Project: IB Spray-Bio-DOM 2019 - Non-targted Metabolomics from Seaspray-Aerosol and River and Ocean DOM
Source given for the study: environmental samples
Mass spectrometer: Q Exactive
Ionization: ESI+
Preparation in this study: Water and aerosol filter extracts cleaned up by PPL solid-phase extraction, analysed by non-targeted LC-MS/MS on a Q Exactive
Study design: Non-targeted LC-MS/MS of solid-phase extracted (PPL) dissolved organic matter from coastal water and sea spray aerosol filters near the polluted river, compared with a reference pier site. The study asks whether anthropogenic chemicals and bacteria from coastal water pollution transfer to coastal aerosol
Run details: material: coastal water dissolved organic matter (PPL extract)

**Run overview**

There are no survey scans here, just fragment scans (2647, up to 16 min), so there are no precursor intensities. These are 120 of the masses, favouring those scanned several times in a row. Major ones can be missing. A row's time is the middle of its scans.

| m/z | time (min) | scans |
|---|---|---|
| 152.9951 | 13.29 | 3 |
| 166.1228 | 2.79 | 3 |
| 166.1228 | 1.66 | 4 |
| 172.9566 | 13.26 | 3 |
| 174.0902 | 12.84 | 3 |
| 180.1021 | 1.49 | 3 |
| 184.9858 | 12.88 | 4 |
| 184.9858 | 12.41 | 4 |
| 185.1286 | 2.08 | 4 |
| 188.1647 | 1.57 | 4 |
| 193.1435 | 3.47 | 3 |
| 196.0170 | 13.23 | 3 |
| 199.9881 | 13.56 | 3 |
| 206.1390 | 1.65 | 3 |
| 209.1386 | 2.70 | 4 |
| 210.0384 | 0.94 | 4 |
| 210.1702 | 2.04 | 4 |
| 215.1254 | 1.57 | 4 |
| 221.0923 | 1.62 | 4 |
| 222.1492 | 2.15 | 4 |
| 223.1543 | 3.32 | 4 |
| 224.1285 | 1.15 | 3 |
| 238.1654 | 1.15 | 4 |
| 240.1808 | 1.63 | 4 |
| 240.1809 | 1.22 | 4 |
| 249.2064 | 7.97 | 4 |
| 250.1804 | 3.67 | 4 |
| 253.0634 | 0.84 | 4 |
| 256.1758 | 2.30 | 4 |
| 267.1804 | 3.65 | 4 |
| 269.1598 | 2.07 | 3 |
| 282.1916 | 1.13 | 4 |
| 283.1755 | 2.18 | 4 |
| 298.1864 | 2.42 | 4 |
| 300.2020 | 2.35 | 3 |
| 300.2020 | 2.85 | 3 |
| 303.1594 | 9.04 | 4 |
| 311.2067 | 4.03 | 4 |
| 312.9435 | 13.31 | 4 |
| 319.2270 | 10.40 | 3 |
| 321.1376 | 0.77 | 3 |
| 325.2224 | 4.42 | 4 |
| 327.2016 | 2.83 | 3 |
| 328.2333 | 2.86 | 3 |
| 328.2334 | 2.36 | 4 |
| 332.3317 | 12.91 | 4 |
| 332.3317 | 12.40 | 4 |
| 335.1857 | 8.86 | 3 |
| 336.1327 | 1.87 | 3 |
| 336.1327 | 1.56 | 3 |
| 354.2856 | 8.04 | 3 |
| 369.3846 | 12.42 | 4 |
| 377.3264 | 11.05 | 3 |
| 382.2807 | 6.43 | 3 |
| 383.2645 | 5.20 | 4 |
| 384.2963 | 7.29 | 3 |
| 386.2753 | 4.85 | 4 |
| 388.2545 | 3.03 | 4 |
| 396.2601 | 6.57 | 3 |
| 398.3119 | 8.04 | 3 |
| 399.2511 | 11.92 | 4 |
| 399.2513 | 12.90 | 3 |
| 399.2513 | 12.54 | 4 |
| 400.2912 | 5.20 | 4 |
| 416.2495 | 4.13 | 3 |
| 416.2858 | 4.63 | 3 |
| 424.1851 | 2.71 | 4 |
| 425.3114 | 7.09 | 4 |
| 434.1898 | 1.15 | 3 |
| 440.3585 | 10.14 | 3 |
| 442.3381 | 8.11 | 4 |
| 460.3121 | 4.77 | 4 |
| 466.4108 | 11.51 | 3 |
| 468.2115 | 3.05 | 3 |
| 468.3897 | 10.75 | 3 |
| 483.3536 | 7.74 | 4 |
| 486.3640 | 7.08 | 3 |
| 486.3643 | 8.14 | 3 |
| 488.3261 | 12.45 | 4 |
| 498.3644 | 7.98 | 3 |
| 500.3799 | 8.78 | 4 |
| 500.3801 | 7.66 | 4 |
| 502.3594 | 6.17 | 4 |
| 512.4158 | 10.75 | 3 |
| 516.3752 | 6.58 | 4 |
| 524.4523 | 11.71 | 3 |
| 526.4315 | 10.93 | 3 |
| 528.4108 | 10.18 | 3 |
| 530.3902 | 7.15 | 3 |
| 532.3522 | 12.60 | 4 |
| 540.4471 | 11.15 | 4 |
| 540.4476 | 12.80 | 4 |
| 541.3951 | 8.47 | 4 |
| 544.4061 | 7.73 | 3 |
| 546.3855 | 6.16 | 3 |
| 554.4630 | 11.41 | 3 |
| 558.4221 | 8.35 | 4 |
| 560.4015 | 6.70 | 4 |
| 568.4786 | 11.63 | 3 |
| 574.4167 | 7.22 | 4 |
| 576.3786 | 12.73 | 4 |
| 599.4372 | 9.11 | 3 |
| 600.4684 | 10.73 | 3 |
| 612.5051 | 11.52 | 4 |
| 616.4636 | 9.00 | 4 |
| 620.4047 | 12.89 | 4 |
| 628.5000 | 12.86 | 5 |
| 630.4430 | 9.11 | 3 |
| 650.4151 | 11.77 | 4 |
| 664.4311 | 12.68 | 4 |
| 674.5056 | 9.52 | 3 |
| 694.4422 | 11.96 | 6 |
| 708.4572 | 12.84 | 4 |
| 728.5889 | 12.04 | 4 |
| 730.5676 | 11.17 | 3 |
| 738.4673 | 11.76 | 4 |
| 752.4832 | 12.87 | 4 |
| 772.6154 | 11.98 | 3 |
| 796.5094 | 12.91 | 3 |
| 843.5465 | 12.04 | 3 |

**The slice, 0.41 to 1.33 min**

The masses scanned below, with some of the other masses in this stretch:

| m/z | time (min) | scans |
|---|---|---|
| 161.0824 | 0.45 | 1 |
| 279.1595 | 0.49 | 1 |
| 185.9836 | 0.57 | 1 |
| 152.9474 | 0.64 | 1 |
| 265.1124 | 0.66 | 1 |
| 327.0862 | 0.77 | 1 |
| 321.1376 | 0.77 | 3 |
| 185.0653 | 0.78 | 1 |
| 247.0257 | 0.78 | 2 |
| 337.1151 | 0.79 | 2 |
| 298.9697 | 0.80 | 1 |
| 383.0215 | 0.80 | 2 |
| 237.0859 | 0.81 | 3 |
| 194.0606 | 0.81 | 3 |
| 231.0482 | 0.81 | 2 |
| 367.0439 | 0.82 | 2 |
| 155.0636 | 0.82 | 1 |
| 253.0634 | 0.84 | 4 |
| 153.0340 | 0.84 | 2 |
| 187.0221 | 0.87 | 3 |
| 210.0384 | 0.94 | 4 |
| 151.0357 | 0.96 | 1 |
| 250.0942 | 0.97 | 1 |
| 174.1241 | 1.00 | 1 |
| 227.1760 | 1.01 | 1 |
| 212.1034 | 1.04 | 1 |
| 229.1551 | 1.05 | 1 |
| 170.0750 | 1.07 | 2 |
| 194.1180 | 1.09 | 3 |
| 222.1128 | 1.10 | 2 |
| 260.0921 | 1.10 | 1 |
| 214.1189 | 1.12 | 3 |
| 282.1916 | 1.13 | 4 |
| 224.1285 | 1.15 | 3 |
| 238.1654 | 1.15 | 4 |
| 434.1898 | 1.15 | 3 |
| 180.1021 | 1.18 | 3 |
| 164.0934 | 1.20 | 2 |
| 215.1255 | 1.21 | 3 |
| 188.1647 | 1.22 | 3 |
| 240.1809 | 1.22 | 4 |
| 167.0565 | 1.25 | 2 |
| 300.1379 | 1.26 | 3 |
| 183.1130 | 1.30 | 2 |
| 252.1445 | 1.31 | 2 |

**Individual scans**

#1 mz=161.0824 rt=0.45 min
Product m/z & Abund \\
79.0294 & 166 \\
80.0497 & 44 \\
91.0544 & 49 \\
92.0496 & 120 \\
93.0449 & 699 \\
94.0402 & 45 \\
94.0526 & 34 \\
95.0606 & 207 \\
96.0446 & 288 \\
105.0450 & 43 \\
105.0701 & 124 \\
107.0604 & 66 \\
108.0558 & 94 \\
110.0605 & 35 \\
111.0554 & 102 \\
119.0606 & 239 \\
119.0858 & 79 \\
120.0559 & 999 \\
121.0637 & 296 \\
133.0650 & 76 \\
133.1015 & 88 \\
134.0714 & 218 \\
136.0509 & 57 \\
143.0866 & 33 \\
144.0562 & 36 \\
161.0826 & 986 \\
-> Composition C8H9N4+; not identified further.
Assigned peaks: 161.0826 = precursor; 134.0714 = C7H8N3+ (HCN lost); 121.0637 = C6H7N3+•; 120.0559 = C6H6N3+ (C2H3N lost); 119.0606 = C7H7N2+ (CH2N2 lost); 108.0558 = C5H6N3+ (C3H3N lost); 107.0604 = C6H7N2+ (C2H2N2 lost); 105.0450 = C6H5N2+ (C2H4N2 lost); 95.0606 = C5H7N2+ (C3H2N2 lost); 94.0402 = C4H4N3+ (C4H5N lost); 93.0449 = C5H5N2+ (C3H4N2 lost); 92.0496 = C6H6N+ (C2H3N3 lost); 80.0497 = C5H6N+ (C3H3N3 lost); 79.0294 = C4H3N2+ (C4H6N2 lost)

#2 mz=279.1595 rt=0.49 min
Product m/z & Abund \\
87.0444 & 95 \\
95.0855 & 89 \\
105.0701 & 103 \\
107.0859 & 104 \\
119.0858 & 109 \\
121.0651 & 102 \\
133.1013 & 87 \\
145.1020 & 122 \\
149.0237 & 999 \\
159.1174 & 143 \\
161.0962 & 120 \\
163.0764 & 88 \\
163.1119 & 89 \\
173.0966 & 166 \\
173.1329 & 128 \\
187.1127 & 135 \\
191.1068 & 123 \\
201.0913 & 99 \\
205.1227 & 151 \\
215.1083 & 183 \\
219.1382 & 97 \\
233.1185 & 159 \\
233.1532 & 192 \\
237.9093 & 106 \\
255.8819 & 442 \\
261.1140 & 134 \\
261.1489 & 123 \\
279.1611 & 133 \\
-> Ion C16H23O4+, likely [M+H]+ of C16H22O4; structure open.
Assigned peaks: 279.1611 = precursor; 261.1489 = C16H21O3+ (H2O lost); 233.1532 = C15H21O2+ (CH2O2 lost); 233.1185 = C14H17O3+ (C2H6O lost); 219.1382 = C14H19O2+ (C2H4O2 lost); 205.1227 = C13H17O2+ (C3H6O2 lost); 201.0913 = C13H13O2+; 191.1068 = C12H15O2+ (C4H8O2 lost); 187.1127 = C13H15O+ (C3H8O3 lost); 173.1329 = C13H17+; 173.0966 = C12H13O+; 163.1119 = C11H15O+; 163.0764 = C10H11O2+; 161.0962 = C11H13O+; 159.1174 = C12H15+; 149.0237 = C8H5O3+; 145.1020 = C11H13+; 121.0651 = C8H9O+; 119.0858 = C9H11+; 107.0859 = C8H11+; 105.0701 = C8H9+; 95.0855 = C7H11+; 87.0444 = C4H7O2+
Structure candidates for C16H22O4 [M+H]+, most likely first: Dibutyl phthalate, CCCCOC(=O)c1ccccc1C(=O)OCCCC: 16%; CC(=O)OCc1c(C)c(C)c(C)c(COC(C)=O)c1C: 5%; CC(=O)OCc1c(C)c(C)c(C)c(C)c1COC(C)=O: 4%; none of these: 75%

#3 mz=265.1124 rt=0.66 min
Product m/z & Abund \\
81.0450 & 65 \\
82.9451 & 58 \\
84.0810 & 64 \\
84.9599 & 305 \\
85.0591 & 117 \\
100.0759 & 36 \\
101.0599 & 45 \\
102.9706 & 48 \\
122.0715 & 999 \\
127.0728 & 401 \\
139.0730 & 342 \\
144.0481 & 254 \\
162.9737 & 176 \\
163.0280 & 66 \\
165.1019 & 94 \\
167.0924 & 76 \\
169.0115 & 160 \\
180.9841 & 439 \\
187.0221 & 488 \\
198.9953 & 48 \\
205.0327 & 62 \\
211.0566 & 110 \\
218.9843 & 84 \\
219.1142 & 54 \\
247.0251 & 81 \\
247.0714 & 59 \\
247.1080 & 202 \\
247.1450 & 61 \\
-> Fragments with one fitting formula: 122.0715 C6H8N3+, 84.0810 C5H10N+, 81.0450 C4H5N2+. No formula scored well. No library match.

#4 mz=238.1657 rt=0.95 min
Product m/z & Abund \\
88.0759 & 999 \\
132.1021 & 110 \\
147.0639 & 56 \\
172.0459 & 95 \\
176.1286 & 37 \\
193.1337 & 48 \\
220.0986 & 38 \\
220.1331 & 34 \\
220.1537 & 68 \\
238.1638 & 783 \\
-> Ion C10H24NO5+, likely [M+H]+ of C10H23NO5; structure open.
Assigned peaks: 238.1638 = precursor; 220.1537 = C10H22NO4+ (H2O lost); 132.1021 = C6H14NO2+; 88.0759 = C4H10NO+
Structure candidates for C10H23NO5 [M+H]+, most likely first: OCCOCCOCCN(CCO)CCO: 8%; OCCNCCOCCOCCOCCO: 5%; none of these: 87%

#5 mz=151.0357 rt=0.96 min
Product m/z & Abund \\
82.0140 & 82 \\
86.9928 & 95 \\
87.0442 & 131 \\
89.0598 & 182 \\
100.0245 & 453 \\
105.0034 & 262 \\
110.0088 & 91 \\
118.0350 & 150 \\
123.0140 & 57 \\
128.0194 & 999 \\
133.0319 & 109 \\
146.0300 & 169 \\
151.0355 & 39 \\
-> Reads as magnesium adduct ion (MgC5H7N2O2+). This scan alone may not settle the call.

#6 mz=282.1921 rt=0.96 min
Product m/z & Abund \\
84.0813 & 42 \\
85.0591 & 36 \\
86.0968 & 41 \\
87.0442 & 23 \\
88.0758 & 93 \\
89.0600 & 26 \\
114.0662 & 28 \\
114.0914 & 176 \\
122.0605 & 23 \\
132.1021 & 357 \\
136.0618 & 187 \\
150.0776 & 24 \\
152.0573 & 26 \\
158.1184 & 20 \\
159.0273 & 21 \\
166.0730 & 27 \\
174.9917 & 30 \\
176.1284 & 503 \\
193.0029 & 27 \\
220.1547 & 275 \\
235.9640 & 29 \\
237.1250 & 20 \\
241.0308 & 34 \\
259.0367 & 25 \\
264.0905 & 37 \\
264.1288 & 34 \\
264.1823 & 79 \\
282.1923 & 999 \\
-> Tentative composition C12H28NO6+.
Assigned peaks: 282.1923 = precursor; 220.1547 = C10H22NO4+ (C2H6O2 lost); 176.1284 = C8H18NO3+; 132.1021 = C6H14NO2+; 122.0605 = C7H8NO+; 114.0914 = C6H12NO+; 89.0600 = C4H9O2+; 88.0758 = C4H10NO+; 87.0442 = C4H7O2+; 86.0968 = C5H12N+; 84.0813 = C5H10N+
Structure candidates for C12H27NO6 [M+H]+, most likely first: 2-[2-[bis[2-(2-hydroxyethoxy)ethyl]amino]ethoxy]ethanol, OCCOCCN(CCOCCO)CCOCCO: 12%; none of these: 88%

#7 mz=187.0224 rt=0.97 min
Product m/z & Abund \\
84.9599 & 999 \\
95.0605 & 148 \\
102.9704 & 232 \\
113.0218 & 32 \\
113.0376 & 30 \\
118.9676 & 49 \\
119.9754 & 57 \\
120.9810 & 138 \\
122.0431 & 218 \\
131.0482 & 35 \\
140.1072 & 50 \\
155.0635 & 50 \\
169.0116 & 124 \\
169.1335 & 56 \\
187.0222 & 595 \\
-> Mass differences fit H2O to 169.0116. No formula scored well. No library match.

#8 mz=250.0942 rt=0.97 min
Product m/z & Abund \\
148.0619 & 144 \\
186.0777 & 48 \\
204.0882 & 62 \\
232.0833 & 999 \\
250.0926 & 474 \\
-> Ion C10H12N5O3+, likely [M+H]+ of C10H11N5O3; structure open.
Assigned peaks: 250.0926 = precursor; 232.0833 = C10H10N5O2+ (H2O lost); 204.0882 = C9H10N5O+ (CH2O2 lost); 186.0777 = C9H8N5+ (CH2O2 + H2O lost); 148.0619 = C6H6N5+
Structure candidates for C10H11N5O3 [M+H]+, most likely first: O=C(O)C(=CCNc1ncnc2nc[nH]c12)CO (in silico): 8%; 8,5'-Cyclo-2'-deoxyadenosine, Nc1ncnc2c1nc1n2C2CC(O)C(O2)C1O: 6%; none of these: 86%

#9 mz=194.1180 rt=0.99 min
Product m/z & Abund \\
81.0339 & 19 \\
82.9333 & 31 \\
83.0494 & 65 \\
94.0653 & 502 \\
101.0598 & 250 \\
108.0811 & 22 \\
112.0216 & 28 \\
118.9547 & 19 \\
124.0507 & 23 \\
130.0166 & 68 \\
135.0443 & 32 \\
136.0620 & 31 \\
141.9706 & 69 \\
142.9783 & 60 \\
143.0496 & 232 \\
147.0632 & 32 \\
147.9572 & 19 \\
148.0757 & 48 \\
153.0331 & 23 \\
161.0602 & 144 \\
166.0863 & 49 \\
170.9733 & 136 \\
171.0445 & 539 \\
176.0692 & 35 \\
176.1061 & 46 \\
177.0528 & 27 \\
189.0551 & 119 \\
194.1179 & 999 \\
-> Composition C11H16NO2+; not identified further. This scan alone may not settle the call.

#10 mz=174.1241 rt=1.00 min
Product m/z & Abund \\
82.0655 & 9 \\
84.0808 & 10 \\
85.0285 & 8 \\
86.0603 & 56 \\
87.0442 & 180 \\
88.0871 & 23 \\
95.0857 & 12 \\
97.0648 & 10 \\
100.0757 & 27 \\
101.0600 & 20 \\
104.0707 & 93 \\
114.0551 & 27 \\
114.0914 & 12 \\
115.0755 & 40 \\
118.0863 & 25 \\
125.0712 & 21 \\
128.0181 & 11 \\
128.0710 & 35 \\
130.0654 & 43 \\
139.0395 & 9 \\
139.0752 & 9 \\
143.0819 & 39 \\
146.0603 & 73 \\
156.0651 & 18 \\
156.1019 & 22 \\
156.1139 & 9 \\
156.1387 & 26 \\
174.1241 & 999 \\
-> Ion C7H16N3O2+, likely [M+H]+ of C7H15N3O2; structure open.
Assigned peaks: 174.1241 = precursor; 156.1139 = C7H14N3O+ (H2O lost); 143.0819 = C6H11N2O2+ (CH5N lost); 128.0710 = C6H10NO2+ (CH6N2 lost); 125.0712 = C6H9N2O+; 118.0863 = C5H12NO2+ (C2H4N2 lost); 115.0755 = C6H11O2+ (CH5N3 lost); 114.0914 = C6H12NO+ (CH4N2O lost); 114.0551 = C5H8NO2+ (C2H8N2 lost); 104.0707 = C4H10NO2+ (C3H6N2 lost); 101.0600 = C5H9O2+ (C2H7N3 lost); 100.0757 = C5H10NO+ (C2H6N2O lost); 97.0648 = C6H9O+ (CH7N3O lost); 88.0871 = C3H10N3+ (C4H6O2 lost); 87.0442 = C4H7O2+ (C3H9N3 lost); 86.0603 = C4H8NO+ (C3H8N2O lost); 85.0285 = C4H5O2+ (C3H11N3 lost); 84.0808 = C5H10N+ (C2H6N2O2 lost); 82.0655 = C5H8N+ (C2H8N2O2 lost)
Structure candidates for C7H15N3O2 [M+H]+, most likely first: CN=C(NC)NCCCC(=O)O (in silico): 20%; none of these: 80%

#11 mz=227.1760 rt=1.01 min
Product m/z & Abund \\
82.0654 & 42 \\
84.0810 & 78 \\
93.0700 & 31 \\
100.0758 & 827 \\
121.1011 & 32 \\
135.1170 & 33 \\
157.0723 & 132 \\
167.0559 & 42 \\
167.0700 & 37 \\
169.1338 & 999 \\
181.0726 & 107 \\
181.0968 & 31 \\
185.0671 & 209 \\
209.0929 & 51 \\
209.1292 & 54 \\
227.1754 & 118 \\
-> Tentative composition C12H23N2O2+.
Assigned peaks: 227.1754 = precursor; 169.1338 = C9H17N2O+ (C3H6O lost); 100.0758 = C5H10NO+; 84.0810 = C5H10N+; 82.0654 = C5H8N+

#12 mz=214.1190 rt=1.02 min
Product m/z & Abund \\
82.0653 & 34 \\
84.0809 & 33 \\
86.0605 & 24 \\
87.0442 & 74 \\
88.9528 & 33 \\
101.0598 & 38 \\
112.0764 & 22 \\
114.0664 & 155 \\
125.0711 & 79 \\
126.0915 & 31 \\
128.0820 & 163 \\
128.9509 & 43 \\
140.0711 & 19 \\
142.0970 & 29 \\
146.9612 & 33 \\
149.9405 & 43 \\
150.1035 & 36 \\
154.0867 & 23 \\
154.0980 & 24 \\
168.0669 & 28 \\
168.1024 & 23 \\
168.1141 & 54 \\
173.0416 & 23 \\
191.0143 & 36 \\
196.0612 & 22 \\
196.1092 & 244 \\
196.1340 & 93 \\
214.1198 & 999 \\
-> Ion C9H16N3O3+, likely [M+H]+ of C9H15N3O3; structure open.
Assigned peaks: 214.1198 = precursor; 196.1092 = C9H14N3O2+ (H2O lost); 168.1141 = C8H14N3O+ (CH2O2 lost); 154.0980 = C7H12N3O+ (C2H4O2 lost); 154.0867 = C8H12NO2+ (CH4N2O lost); 150.1035 = C8H12N3+ (CH2O2 + H2O lost); 142.0970 = C6H12N3O+ (C3H4O2 lost); 140.0711 = C7H10NO2+ (C2H6N2O lost); 128.0820 = C5H10N3O+ (C4H6O2 lost); 126.0915 = C7H12NO+ (C2H4N2O2 lost); 125.0711 = C6H9N2O+ (C3H7NO2 lost); 114.0664 = C4H8N3O+; 112.0764 = C6H10NO+; 101.0598 = C5H9O2+; 87.0442 = C4H7O2+; 86.0605 = C4H8NO+; 84.0809 = C5H10N+; 82.0653 = C5H8N+

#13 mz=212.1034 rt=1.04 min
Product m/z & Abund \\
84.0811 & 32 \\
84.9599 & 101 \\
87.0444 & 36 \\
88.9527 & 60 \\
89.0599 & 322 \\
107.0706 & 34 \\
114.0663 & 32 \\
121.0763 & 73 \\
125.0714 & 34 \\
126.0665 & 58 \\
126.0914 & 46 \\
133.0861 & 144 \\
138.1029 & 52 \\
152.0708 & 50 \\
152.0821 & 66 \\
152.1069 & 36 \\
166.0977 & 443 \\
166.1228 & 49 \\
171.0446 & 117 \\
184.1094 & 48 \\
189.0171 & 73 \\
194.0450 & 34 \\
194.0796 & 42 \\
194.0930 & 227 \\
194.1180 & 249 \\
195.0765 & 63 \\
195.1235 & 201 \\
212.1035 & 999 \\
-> Ion C9H14N3O3+, likely [M+H]+ of C9H13N3O3; structure open.
Assigned peaks: 212.1035 = precursor; 195.0765 = C9H11N2O3+ (NH3 lost); 194.0930 = C9H12N3O2+ (H2O lost); 166.0977 = C8H12N3O+ (CH2O2 lost); 152.0821 = C7H10N3O+ (C2H4O2 lost); 152.0708 = C8H10NO2+ (CH4N2O lost); 138.1029 = C7H12N3+ (C2H2O3 lost); 126.0914 = C7H12NO+ (C2H2N2O2 lost); 126.0665 = C5H8N3O+ (C4H6O2 lost); 125.0714 = C6H9N2O+ (C3H5NO2 lost); 121.0763 = C7H9N2+ (C2H5NO3 lost); 114.0663 = C4H8N3O+ (C5H6O2 lost); 107.0706 = C4H11O3+; 89.0599 = C4H9O2+; 87.0444 = C4H7O2+; 84.0811 = C5H10N+

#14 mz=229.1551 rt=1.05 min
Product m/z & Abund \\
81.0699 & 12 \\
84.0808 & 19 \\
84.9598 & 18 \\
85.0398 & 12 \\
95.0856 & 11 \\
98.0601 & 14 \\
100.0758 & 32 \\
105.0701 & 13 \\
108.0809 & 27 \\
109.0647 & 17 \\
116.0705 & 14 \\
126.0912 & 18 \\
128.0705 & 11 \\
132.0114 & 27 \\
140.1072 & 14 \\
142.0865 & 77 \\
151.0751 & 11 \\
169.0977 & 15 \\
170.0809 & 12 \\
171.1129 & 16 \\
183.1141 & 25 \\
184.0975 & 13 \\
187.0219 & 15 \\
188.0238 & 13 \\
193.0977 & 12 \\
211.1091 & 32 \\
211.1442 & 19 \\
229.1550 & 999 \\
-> Ion C11H21N2O3+, likely [M+H]+ of C11H20N2O3; structure open. This scan alone may not settle the call.
Assigned peaks: 229.1550 = precursor; 211.1442 = C11H19N2O2+ (H2O lost); 184.0975 = C9H14NO3+ (C2H7N lost); 171.1129 = C8H15N2O2+ (C3H6O lost); 170.0809 = C8H12NO3+ (C3H9N lost); 169.0977 = C8H13N2O2+ (C3H8O lost); 151.0751 = C9H11O2+; 142.0865 = C7H12NO2+ (C4H9NO lost); 140.1072 = C8H14NO+ (C3H7NO2 lost); 128.0705 = C6H10NO2+; 126.0912 = C7H12NO+; 116.0705 = C5H10NO2+; 109.0647 = C7H9O+; 108.0809 = C7H10N+; 105.0701 = C8H9+; 100.0758 = C5H10NO+; 98.0601 = C5H8NO+; 95.0856 = C7H11+; 85.0398 = C3H5N2O+; 84.0808 = C5H10N+; 81.0699 = C6H9+

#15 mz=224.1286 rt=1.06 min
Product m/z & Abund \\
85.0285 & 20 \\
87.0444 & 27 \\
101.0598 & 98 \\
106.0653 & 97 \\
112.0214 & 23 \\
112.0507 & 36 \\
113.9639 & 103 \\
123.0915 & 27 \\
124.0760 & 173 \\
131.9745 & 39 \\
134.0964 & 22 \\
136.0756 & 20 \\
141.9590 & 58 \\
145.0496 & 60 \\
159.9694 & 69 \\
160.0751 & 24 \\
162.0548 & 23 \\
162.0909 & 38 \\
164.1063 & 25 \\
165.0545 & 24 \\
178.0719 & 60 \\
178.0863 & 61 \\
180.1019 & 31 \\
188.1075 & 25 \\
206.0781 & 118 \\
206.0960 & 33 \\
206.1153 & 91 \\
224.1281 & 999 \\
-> Tentative composition C12H18NO3+.

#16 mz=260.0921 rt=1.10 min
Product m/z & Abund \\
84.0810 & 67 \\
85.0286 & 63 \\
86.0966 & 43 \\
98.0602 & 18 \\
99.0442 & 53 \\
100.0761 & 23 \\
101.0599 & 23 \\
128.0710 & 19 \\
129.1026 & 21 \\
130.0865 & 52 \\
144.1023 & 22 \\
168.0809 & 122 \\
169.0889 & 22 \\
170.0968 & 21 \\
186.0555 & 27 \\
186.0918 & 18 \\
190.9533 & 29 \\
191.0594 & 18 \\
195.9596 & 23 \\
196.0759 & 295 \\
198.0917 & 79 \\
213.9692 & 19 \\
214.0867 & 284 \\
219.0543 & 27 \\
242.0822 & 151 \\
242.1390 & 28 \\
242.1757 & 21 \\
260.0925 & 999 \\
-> Ion C14H14NO4+, likely [M+H]+ of C14H13NO4; structure open.
Assigned peaks: 260.0925 = precursor; 242.0822 = C14H12NO3+ (H2O lost); 214.0867 = C13H12NO2+ (CH2O2 lost); 198.0917 = C13H12NO+ (CH2O3 lost); 196.0759 = C13H10NO+ (CH2O2 + H2O lost); 186.0918 = C12H12NO+ (C2H2O3 lost); 186.0555 = C11H8NO2+ (C3H6O2 lost); 170.0968 = C12H12N+ (C2H2O4 lost); 168.0809 = C12H10N+ (C2H4O4 lost); 128.0710 = C6H10NO2+; 101.0599 = C5H9O2+; 99.0442 = C5H7O2+; 98.0602 = C5H8NO+; 85.0286 = C4H5O2+

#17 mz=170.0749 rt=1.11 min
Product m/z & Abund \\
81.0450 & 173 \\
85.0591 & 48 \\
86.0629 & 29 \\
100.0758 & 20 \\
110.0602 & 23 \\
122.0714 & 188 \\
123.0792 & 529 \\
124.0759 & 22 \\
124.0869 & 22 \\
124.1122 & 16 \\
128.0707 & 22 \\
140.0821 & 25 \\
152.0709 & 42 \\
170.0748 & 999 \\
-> Ion C7H12N3S+, likely [M+H]+ of C7H11N3S; structure open.
Assigned peaks: 170.0748 = precursor; 124.0869 = C6H10N3+ (CH2S lost); 123.0792 = C6H9N3+•; 122.0714 = C6H8N3+ (CH4S lost); 81.0450 = C4H5N2+ (C3H7NS lost)
Structure candidates for C7H11N3S [M+H]+, most likely first: 2-methyl-5-(methylsulfanylmethyl)pyrimidin-4-amine, CSCc1cnc(C)nc1N: 47%; none of these: 53%

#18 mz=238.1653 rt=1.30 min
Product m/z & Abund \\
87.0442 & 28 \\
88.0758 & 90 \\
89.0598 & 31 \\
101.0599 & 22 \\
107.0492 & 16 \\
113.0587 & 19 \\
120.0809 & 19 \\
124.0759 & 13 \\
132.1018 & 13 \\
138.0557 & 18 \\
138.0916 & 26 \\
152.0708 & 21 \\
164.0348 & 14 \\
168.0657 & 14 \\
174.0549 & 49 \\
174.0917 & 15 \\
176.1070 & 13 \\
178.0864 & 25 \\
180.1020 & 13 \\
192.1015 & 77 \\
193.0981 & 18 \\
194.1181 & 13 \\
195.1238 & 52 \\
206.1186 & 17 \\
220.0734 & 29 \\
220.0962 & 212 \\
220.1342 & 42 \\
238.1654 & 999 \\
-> Tentative composition C10H24NO5+. This scan alone may not settle the call.

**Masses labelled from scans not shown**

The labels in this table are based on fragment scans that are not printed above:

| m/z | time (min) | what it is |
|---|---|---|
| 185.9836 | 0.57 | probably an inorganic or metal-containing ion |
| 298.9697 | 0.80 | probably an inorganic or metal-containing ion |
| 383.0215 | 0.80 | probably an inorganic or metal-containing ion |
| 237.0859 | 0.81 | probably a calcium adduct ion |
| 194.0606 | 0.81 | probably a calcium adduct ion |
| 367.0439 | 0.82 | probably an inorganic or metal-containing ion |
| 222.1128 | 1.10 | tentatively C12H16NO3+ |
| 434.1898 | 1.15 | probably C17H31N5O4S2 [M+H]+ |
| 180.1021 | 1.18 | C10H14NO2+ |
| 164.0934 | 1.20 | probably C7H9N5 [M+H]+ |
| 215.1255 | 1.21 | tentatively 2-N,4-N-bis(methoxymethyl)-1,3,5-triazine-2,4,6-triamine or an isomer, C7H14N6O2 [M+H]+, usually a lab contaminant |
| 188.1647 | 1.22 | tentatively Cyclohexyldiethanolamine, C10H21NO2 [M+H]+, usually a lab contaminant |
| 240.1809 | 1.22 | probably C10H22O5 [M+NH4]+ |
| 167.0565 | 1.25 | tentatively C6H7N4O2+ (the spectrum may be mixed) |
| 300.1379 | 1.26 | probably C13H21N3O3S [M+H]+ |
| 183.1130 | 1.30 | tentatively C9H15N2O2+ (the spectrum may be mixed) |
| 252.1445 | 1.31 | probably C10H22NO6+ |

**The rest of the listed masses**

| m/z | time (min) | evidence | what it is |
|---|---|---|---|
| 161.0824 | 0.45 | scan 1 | C8H9N4+ |
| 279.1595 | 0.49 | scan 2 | probably C16H22O4 [M+H]+ |
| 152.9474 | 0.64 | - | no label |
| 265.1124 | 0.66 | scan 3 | no label |
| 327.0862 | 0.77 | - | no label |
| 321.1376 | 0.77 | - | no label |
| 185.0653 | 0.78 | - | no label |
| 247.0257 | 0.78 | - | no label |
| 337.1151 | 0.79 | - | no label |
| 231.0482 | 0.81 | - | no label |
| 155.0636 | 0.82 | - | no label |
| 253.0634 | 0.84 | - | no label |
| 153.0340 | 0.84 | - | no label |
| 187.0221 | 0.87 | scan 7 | no label |
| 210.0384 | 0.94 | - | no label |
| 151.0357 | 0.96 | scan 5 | probably a magnesium adduct ion |
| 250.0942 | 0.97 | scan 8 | probably C10H11N5O3 [M+H]+ |
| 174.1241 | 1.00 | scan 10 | probably C7H15N3O2 [M+H]+ |
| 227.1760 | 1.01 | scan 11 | tentatively C12H23N2O2+ |
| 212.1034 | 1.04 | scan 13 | probably C9H13N3O3 [M+H]+ |
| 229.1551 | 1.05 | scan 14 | probably C11H20N2O3 [M+H]+ |
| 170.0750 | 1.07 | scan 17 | probably C7H11N3S [M+H]+ |
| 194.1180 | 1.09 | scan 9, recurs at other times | probably C11H16NO2+ (perhaps background, or a peak's tail) |
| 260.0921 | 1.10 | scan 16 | probably C14H13NO4 [M+H]+ |
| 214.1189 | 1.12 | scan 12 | probably C9H15N3O3 [M+H]+ |
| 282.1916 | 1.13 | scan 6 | tentatively C12H28NO6+ |
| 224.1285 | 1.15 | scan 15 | tentatively C12H18NO3+ |
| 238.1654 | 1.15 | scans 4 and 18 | probably C10H23NO5 [M+H]+ |